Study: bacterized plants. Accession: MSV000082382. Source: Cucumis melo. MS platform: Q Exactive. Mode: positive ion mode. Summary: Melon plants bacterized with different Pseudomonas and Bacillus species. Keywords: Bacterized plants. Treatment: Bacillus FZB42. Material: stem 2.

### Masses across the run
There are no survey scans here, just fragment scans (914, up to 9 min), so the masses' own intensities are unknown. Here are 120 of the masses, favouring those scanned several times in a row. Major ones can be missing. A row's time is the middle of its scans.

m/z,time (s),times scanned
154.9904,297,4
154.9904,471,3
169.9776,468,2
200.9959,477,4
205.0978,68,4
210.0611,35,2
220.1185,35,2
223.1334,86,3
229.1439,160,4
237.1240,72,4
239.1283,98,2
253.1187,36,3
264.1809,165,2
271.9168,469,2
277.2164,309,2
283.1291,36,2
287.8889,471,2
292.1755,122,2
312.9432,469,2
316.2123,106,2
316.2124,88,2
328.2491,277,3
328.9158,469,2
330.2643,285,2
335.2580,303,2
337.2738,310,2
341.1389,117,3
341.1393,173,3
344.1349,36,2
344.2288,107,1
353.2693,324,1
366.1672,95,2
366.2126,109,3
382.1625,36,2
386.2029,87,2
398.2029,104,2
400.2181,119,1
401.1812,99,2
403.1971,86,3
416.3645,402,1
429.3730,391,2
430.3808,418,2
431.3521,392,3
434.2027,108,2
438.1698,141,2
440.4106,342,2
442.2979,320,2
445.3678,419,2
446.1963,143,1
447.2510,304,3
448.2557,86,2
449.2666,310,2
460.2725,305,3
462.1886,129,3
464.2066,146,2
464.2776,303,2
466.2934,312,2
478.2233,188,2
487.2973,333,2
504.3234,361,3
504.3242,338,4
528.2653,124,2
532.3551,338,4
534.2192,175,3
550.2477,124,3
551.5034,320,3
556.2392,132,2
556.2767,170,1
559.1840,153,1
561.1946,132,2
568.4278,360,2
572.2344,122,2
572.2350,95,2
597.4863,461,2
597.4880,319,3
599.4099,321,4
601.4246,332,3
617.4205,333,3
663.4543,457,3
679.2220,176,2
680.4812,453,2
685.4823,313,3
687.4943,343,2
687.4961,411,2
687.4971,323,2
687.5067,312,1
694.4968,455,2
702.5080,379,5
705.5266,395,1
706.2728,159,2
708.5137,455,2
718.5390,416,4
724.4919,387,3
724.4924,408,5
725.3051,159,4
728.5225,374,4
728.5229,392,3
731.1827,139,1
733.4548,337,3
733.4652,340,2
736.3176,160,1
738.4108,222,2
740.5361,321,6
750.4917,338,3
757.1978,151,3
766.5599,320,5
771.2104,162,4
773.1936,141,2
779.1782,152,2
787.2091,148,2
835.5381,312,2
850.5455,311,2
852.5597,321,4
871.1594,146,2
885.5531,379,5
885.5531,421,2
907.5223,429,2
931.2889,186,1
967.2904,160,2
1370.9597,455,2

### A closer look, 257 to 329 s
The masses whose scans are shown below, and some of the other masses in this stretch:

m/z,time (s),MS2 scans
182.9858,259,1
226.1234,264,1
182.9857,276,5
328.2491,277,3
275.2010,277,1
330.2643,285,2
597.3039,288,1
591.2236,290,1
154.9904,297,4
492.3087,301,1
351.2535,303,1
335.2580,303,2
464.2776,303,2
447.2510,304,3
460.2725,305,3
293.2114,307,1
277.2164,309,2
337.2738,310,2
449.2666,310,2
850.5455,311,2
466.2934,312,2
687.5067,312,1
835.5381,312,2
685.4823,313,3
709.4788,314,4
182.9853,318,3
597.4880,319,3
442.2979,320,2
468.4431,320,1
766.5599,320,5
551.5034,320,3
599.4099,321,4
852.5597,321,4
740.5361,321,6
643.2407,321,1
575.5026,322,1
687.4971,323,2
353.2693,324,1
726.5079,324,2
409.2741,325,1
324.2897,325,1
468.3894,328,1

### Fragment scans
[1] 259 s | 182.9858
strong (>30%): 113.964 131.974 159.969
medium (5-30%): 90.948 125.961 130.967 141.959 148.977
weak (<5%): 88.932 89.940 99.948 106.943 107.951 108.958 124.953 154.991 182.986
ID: Likely iron adduct ion: FeC5H7N2O2+. (p = 0.91)

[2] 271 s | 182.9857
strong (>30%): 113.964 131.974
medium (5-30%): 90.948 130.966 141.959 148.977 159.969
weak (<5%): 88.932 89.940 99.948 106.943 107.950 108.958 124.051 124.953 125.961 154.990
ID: Reads as inorganic or metal-containing ion. (p = 0.80)

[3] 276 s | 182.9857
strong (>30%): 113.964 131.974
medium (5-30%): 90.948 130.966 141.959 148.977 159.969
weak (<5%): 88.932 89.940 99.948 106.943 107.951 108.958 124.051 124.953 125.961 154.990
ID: Reads as inorganic or metal-containing ion. (p = 0.80)

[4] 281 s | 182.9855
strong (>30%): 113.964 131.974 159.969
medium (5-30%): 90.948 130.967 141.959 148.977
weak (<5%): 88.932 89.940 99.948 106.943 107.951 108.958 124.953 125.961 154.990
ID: Reads as inorganic or metal-containing ion. (p = 0.80)

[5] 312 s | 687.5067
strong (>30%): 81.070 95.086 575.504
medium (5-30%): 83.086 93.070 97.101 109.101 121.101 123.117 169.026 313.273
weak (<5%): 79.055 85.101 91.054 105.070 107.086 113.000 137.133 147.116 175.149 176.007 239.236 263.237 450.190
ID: Fragments with one fitting formula: 123.117 C9H15+, 121.101 C9H13+, 109.101 C8H13+, 97.101 C7H13+, 95.086 C7H11+, 93.070 C7H9+, 83.086 C6H11+, 81.070 C6H9+. Ranked ion formulas (unconfirmed): C37H72N2O7P+, score 0.23.

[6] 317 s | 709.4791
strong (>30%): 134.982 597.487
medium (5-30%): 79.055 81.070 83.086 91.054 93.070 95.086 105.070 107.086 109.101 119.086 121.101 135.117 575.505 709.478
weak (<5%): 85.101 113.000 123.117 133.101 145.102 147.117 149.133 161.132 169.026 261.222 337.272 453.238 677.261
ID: Likely formula C38H71O8P ([M+Na]+, ion C38H71NaO8P+). (p = 0.96). Class: Glycerophospholipids.
Fragment ions: 79.055: C6H7+ | 81.070: C6H9+ | 83.086: C6H11+ | 91.054: C7H7+ | 93.070: C7H9+ | 95.086: C7H11+ | 105.070: C8H9+ | 107.086: C8H11+ | 109.101: C8H13+ | 119.086: C9H11+ | 121.101: C9H13+ | 123.117: C9H15+ | 134.982: CH5NaO4P+ | 135.117: C10H15+ | 147.117: C11H15+ | 575.505: C37H67O4+ | 709.478: precursor

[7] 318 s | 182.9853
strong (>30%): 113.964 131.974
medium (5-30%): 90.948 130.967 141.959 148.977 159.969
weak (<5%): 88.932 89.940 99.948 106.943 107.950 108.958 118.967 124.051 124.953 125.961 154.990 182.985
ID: Likely iron adduct ion: FeC5H7N2O2+. (p = 0.91)

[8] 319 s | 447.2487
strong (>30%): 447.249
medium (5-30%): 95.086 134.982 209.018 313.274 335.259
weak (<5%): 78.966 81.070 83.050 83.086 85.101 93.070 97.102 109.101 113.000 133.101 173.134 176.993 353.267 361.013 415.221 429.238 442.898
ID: Tentatively CCCCCCCCCCCCCCCC(=O)OCC(O)COP(=O)(O)OC or a related isomer (C20H41O7P, [M+Na]+). (p = 0.63). Class: Glycerophospholipids.
Fragment ions: 81.070: C6H9+ | 85.101: C6H13+ | 95.086: C7H11+ | 109.101: C8H13+ | 134.982: CH5NaO4P+ | 209.018: C4H11NaO6P+ | 313.274: C19H37O3+ | 353.267: C19H38NaO4+ | 415.221: C19H37NaO6P+ | 429.238: C20H39NaO6P+ | 447.249: precursor

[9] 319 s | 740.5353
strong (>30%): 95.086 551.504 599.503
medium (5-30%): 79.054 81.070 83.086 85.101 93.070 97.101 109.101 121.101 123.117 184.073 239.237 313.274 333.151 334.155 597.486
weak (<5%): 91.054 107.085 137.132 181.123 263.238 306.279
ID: Fragments with one fitting formula: 123.117 C9H15+, 121.101 C9H13+, 109.101 C8H13+, 97.101 C7H13+, 95.086 C7H11+, 93.070 C7H9+, 85.101 C6H13+, 83.086 C6H11+, 81.070 C6H9+, 79.054 C6H7+.

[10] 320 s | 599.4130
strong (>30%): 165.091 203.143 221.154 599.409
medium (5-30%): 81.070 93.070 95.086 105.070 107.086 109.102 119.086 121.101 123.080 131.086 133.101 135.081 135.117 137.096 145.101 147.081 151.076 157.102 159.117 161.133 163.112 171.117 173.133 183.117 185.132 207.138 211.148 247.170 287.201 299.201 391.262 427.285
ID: Tentative composition C40H55O4+. (p = 0.81).
Fragment ions: 81.070: C6H9+ | 93.070: C7H9+ | 95.086: C7H11+ | 105.070: C8H9+ | 107.086: C8H11+ | 109.102: C8H13+ | 119.086: C9H11+ | 121.101: C9H13+ | 123.080: C8H11O+ | 131.086: C10H11+ | 133.101: C10H13+ | 135.081: C9H11O+ | 135.117: C10H15+ | 137.096: C9H13O+ | 145.101: C11H13+ | 147.081: C10H11O+ | 151.076: C9H11O2+ | 157.102: C12H13+ | 159.117: C12H15+ | 161.133: C12H17+ | 163.112: C11H15O+ | 165.091: C10H13O2+ | 171.117: C13H15+ | 173.133: C13H17+ | 183.117: C14H15+ | 185.132: C14H17+ | 203.143: C14H19O+ | 207.138: C13H19O2+ | 211.148: C16H19+ | 221.154: C14H21O2+ | 247.170: C16H23O2+ | 287.201: C19H27O2+ | 299.201: C20H27O2+ | 391.262: C27H35O2+ | 427.285: C27H39O4+ | 599.409: precursor

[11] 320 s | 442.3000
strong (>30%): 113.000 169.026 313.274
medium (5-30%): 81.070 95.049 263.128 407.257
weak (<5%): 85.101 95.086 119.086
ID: Fragments with one fitting formula: 95.049 C6H7O+, 81.070 C6H9+.

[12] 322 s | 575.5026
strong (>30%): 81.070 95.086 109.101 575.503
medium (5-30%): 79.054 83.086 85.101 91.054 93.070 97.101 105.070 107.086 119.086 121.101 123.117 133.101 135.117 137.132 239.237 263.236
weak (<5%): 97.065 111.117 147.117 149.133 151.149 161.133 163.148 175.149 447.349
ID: Ranked ion formulas (unconfirmed): C37H67O4+, score 0.65. If C37H67O4+: assigned ions: 263.236 C18H31O+, 239.237 C16H31O+, 175.149 C13H19+, 163.148 C12H19+, 161.133 C12H17+, 151.149 C11H19+, 149.133 C11H17+, 147.117 C11H15+, 137.132 C10H17+, 135.117 C10H15+, 133.101 C10H13+, 123.117 C9H15+, 121.101 C9H13+, 119.086 C9H11+, 111.117 C8H15+, 109.101 C8H13+, 107.086 C8H11+, 105.070 C8H9+, 97.101 C7H13+, 95.086 C7H11+, 93.070 C7H9+, 91.054 C7H7+, 85.101 C6H13+, 83.086 C6H11+, 81.070 C6H9+, 79.054 C6H7+.

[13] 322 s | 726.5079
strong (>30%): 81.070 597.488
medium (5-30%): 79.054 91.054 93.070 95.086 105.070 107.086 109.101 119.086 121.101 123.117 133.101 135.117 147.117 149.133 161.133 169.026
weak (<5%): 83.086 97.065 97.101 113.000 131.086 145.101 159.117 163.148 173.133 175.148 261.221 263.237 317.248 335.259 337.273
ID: Tentatively CCC=CCC=CCC=CCCCCCCCC(=O)OC(COC(=O)CCCCCCCC=CCC=CCCCCC)COP(=O)(O)OC or a related isomer (C40H69O8P, [M+NH4]+). (p = 0.66). Class: Glycerophospholipids.
Fragment ions: 79.054: C6H7+ | 81.070: C6H9+ | 83.086: C6H11+ | 91.054: C7H7+ | 93.070: C7H9+ | 95.086: C7H11+ | 105.070: C8H9+ | 107.086: C8H11+ | 109.101: C8H13+ | 119.086: C9H11+ | 121.101: C9H13+ | 123.117: C9H15+ | 131.086: C10H11+ | 133.101: C10H13+ | 135.117: C10H15+ | 147.117: C11H15+ | 149.133: C11H17+ | 161.133: C12H17+ | 169.026: C4H10O5P+ | 261.221: C18H29O+

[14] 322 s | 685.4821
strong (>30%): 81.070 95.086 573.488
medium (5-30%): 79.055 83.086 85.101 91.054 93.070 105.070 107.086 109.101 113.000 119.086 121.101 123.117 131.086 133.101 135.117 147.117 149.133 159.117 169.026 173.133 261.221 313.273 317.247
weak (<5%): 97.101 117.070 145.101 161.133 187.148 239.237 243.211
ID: Tentatively CCC=CCC=CCC=CCCCCCCCC(=O)OC(COC(=O)CCCCCCCCCCCCCCC)COP(=O)(O)OC or a related isomer (C38H69O8P, [M+H]+). (p = 0.56). Class: Glycerophospholipids.
Fragment ions: 79.055: C6H7+ | 81.070: C6H9+ | 83.086: C6H11+ | 85.101: C6H13+ | 91.054: C7H7+ | 93.070: C7H9+ | 95.086: C7H11+ | 105.070: C8H9+ | 107.086: C8H11+ | 109.101: C8H13+ | 113.000: CH6O4P+ | 119.086: C9H11+ | 121.101: C9H13+ | 123.117: C9H15+ | 131.086: C10H11+ | 133.101: C10H13+ | 135.117: C10H15+ | 147.117: C11H15+ | 149.133: C11H17+ | 159.117: C12H15+ | 169.026: C4H10O5P+ | 173.133: C13H17+ | 261.221: C18H29O+ | 313.273: C19H37O3+ | 317.247: C21H33O2+ | 573.488: C37H65O4+

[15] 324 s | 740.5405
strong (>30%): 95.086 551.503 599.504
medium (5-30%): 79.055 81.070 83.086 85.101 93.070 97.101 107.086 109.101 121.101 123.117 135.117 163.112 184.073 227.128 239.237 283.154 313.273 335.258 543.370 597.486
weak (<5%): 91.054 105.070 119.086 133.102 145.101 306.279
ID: Tentative composition C38H79NO10P+. A better scan would help confirm this. (p = 0.76).
Fragment ions: 79.055: C6H7+ | 81.070: C6H9+ | 83.086: C6H11+ | 85.101: C6H13+ | 93.070: C7H9+ | 95.086: C7H11+ | 97.101: C7H13+ | 107.086: C8H11+ | 109.101: C8H13+ | 121.101: C9H13+ | 123.117: C9H15+ | 135.117: C10H15+ | 163.112: C11H15O+ | 184.073: C5H15NO4P+ | 227.128: C12H19O4+ | 239.237: C16H31O+ | 283.154: C15H23O5+ | 313.273: C19H37O3+ | 335.258: C21H35O3+ | 551.503: C35H67O4+ | 597.486: C32H70O7P+

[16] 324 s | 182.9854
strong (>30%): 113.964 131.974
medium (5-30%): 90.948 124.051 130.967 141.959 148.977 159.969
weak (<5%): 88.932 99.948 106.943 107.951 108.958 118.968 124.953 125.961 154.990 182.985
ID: Reads as inorganic or metal-containing ion. (p = 0.80)

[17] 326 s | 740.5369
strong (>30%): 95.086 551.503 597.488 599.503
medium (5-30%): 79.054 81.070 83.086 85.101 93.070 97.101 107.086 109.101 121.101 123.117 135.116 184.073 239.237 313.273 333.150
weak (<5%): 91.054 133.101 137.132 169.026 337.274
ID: Fragments with one fitting formula: 135.116 C10H15+, 123.117 C9H15+, 121.101 C9H13+, 109.101 C8H13+, 107.086 C8H11+, 97.101 C7H13+, 95.086 C7H11+, 93.070 C7H9+, 85.101 C6H13+, 83.086 C6H11+, 81.070 C6H9+, 79.054 C6H7+. Ranked ion formulas (unconfirmed): C47H70N3O4+, score 0.09.

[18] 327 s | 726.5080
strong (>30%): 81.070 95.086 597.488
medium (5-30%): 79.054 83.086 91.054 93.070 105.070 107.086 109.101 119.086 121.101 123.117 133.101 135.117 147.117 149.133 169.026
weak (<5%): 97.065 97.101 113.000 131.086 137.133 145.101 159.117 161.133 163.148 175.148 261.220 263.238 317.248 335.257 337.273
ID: Tentatively CCC=CCC=CCC=CCCCCCCCC(=O)OC(COC(=O)CCCCCCCC=CCC=CCCCCC)COP(=O)(O)OC or a related isomer (C40H69O8P, [M+NH4]+). (p = 0.66). Class: Glycerophospholipids.
Fragment ions: 79.054: C6H7+ | 81.070: C6H9+ | 83.086: C6H11+ | 91.054: C7H7+ | 93.070: C7H9+ | 95.086: C7H11+ | 105.070: C8H9+ | 107.086: C8H11+ | 109.101: C8H13+ | 113.000: CH6O4P+ | 119.086: C9H11+ | 121.101: C9H13+ | 123.117: C9H15+ | 131.086: C10H11+ | 133.101: C10H13+ | 135.117: C10H15+ | 147.117: C11H15+ | 149.133: C11H17+ | 161.133: C12H17+ | 169.026: C4H10O5P+

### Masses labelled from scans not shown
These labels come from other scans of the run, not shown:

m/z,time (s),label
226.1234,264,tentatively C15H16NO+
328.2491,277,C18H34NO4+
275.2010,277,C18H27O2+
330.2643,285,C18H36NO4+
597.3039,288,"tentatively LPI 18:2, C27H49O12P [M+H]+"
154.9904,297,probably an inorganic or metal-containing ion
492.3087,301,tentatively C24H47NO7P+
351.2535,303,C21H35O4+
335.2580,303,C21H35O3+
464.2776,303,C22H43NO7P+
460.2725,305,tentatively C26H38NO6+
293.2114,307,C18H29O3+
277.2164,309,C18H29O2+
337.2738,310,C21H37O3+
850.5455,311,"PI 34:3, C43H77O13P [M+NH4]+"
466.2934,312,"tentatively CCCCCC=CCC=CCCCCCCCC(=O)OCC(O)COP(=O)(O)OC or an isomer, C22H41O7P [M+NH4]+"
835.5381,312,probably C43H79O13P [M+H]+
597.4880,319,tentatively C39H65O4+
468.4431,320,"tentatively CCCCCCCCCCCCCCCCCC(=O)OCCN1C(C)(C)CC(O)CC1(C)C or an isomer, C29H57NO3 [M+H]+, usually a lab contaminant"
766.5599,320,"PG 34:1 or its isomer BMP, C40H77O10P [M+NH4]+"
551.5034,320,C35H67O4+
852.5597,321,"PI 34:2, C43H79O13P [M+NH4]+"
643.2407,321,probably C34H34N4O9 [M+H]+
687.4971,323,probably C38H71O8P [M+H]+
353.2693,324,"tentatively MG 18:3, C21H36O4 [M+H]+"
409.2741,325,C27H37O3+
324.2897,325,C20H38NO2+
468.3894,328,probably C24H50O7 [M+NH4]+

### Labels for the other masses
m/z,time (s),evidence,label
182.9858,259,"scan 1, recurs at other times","probably an iron adduct ion (perhaps background, or a peak's tail)"
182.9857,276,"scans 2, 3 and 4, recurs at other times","probably an inorganic or metal-containing ion (perhaps background, or a peak's tail)"
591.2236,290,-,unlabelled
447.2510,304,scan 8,"tentatively CCCCCCCCCCCCCCCC(=O)OCC(O)COP(=O)(O)OC or an isomer, C20H41O7P [M+Na]+"
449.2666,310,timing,probably [M+H]+ of the molecule that gives 466.2934 (tentatively CCCCCC=CCC=CCCCCCCCC(=O)OCC(O)COP(=O)(O)OC or an isomer)
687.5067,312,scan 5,unlabelled
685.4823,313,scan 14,"tentatively CCC=CCC=CCC=CCCCCCCCC(=O)OC(COC(=O)CCCCCCCCCCCCCCC)COP(=O)(O)OC or an isomer, C38H69O8P [M+H]+"
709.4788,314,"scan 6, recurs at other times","probably C38H71O8P [M+Na]+ (perhaps background, or a peak's tail)"
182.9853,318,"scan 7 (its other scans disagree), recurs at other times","probably an iron adduct ion (perhaps background, or a peak's tail)"
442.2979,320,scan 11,unlabelled
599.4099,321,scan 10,tentatively C40H55O4+
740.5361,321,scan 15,tentatively C38H79NO10P+
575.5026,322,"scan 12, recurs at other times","unlabelled (perhaps background, or a peak's tail)"
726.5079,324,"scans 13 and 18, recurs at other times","tentatively CCC=CCC=CCC=CCCCCCCCC(=O)OC(COC(=O)CCCCCCCC=CCC=CCCCCC)COP(=O)(O)OC or an isomer, C40H69O8P [M+NH4]+ (perhaps background, or a peak's tail)"

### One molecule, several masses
- At 312 s, 2 masses probably come from one molecule, tentatively CCCCCC=CCC=CCCCCCCCC(=O)OCC(O)COP(=O)(O)OC or an isomer (C22H41O7P): 466.2934 [M+NH4]+ and 449.2666 [M+H]+.